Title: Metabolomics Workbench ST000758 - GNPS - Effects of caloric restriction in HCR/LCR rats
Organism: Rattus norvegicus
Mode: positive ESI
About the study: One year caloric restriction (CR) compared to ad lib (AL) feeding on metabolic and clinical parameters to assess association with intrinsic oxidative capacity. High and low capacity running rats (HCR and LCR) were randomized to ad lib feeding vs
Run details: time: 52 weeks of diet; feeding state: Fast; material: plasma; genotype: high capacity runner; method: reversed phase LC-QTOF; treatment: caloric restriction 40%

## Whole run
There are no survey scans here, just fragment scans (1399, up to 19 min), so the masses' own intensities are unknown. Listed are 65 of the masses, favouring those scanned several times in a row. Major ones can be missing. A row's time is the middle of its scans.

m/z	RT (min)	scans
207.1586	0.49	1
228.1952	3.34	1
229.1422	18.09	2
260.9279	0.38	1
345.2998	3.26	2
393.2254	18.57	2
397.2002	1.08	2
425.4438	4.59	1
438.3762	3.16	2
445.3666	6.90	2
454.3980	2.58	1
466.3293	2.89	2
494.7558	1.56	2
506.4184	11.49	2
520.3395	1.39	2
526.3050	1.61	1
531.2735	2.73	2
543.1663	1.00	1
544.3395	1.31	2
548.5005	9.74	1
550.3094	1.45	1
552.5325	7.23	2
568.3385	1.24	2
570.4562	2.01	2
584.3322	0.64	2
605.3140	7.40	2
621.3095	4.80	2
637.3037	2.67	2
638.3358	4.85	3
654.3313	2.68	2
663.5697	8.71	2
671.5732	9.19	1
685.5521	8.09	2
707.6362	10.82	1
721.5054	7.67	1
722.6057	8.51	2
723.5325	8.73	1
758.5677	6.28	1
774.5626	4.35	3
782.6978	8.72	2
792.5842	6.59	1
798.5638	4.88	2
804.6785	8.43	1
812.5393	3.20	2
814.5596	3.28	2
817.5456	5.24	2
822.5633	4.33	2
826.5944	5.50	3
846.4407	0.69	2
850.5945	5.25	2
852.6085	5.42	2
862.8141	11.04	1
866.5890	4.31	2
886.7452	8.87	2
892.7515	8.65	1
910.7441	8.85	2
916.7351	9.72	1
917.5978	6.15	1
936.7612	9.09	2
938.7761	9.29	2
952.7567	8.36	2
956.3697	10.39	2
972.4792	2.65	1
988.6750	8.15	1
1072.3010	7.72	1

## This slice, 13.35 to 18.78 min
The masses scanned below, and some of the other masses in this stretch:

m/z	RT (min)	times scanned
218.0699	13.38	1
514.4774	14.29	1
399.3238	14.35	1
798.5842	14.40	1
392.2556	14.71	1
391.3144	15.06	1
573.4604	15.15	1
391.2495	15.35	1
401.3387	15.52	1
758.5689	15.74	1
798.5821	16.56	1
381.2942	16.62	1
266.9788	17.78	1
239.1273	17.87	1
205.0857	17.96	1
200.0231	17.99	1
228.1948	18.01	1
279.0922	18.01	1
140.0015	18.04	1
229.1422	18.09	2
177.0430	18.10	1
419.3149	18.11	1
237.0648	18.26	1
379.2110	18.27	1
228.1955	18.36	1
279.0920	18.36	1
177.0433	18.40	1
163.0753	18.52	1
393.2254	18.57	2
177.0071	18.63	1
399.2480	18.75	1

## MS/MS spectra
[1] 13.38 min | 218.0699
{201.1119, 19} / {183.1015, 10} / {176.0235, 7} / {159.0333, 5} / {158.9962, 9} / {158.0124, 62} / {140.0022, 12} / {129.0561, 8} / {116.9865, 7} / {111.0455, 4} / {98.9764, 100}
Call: Likely calcium adduct ion: CaC7H16NO4+. Estimated probability 0.62.

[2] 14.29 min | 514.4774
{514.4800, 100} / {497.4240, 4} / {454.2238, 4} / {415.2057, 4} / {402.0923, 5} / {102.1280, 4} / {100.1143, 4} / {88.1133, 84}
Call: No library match. Tentative formulas, best first: C31H64NO4+ 0.37. By mass alone: 88.1133 C5H14N+.

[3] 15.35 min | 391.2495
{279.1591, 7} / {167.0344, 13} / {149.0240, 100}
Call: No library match. Tentative formulas, best first: C23H35O5+ 0.16.

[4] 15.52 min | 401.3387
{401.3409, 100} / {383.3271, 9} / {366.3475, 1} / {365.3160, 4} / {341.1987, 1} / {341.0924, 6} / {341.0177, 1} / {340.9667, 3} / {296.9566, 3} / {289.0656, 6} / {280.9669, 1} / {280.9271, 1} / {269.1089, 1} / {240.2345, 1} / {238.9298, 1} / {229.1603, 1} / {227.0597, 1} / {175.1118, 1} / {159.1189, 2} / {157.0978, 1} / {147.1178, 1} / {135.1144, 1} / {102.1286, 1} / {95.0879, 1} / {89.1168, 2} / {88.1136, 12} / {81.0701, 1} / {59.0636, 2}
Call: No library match. No formula scored well. By mass alone: 102.1286 C6H16N+, 88.1136 C5H14N+, 81.0701 C6H9+.

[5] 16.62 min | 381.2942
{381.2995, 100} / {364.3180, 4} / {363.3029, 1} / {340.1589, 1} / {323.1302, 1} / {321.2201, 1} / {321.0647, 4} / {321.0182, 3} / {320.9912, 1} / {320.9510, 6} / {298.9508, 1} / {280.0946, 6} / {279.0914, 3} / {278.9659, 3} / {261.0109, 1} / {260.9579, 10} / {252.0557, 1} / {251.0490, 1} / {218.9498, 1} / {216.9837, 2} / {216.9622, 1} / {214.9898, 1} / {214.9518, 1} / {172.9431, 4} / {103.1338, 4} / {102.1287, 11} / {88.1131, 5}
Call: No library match. No formula scored well. By mass alone: 102.1287 C6H16N+, 88.1131 C5H14N+.

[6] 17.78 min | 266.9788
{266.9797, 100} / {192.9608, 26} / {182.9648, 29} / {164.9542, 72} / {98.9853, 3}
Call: Likely inorganic or metal-containing ion. Estimated probability 0.80.

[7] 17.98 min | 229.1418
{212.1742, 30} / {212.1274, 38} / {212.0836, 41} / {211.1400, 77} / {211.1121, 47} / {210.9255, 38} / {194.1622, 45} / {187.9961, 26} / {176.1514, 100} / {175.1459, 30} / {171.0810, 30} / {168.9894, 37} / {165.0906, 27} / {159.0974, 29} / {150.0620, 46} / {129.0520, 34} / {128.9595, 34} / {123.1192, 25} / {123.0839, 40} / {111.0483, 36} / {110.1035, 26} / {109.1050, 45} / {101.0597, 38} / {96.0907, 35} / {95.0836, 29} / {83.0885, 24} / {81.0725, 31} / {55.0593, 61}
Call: Tentative composition C12H21O4+. This spectrum alone may not be enough to confirm it.

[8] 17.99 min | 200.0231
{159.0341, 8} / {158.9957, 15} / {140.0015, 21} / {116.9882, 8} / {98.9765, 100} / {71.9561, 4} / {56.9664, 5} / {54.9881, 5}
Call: Likely calcium adduct ion: CaC6H10NO4+. Estimated probability 0.80.

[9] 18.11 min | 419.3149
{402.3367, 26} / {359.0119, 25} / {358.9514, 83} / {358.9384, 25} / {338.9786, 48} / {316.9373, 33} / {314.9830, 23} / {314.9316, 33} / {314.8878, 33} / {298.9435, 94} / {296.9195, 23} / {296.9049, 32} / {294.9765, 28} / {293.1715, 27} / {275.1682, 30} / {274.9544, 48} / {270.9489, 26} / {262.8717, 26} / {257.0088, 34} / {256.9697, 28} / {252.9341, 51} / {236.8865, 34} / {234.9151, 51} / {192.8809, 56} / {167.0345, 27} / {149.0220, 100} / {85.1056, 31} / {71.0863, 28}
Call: Tentative composition C26H43O4+. Much of the strong signal is not assigned to this ion.

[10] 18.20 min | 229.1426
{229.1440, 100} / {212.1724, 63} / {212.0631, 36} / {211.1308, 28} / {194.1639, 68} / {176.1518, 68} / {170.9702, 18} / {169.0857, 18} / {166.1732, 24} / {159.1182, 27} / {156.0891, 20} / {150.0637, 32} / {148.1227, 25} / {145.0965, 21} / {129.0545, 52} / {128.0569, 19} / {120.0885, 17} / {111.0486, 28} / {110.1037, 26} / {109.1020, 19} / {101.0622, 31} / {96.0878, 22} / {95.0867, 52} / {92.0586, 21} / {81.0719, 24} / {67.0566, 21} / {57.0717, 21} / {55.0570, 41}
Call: Tentative composition C12H21O4+. This spectrum alone may not be enough to confirm it.

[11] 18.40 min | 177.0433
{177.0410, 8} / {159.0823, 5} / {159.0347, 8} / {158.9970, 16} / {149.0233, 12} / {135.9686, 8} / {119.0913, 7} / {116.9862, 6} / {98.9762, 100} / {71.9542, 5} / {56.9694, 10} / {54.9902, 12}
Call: Likely metal adduct ion. Estimated probability 0.84.

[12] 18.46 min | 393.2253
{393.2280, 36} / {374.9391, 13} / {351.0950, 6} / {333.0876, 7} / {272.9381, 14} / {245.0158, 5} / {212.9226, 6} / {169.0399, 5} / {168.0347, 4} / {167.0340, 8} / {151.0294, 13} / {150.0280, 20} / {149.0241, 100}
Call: Ion C22H33O6+, likely [M+H]+ of C22H32O6; structure open. Estimated probability 0.89.
Peak formulas, by exact mass:
  149.0241 C8H5O3+
  167.0340 C8H7O4+
  393.2280 C22H33O6+ precursor

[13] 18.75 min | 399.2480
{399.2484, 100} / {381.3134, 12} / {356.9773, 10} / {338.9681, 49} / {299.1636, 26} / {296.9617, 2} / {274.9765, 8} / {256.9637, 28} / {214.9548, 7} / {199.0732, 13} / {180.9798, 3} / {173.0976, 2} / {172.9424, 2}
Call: Tentative composition C18H40O7P+.

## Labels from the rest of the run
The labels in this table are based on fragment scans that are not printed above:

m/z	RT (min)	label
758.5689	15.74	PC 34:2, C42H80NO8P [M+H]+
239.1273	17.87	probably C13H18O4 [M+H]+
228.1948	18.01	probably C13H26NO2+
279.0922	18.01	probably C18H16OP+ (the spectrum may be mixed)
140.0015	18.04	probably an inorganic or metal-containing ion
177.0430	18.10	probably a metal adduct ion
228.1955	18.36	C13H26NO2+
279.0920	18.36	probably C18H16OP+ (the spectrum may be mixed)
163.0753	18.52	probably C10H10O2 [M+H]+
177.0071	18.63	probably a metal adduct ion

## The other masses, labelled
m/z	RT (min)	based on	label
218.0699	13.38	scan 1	probably a calcium adduct ion
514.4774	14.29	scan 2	no label
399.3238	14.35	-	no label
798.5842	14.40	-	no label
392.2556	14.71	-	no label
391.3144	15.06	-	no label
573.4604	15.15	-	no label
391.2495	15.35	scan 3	no label
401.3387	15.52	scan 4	no label
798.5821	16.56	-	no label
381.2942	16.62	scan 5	no label
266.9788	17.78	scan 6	probably an inorganic or metal-containing ion
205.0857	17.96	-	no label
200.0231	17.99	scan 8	probably a calcium adduct ion
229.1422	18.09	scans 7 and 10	tentatively C12H21O4+
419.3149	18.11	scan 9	tentatively C26H43O4+ (the spectrum may be mixed)
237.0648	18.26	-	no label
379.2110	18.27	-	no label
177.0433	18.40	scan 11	probably a metal adduct ion
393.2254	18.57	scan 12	probably C22H32O6 [M+H]+
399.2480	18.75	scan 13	tentatively C18H40O7P+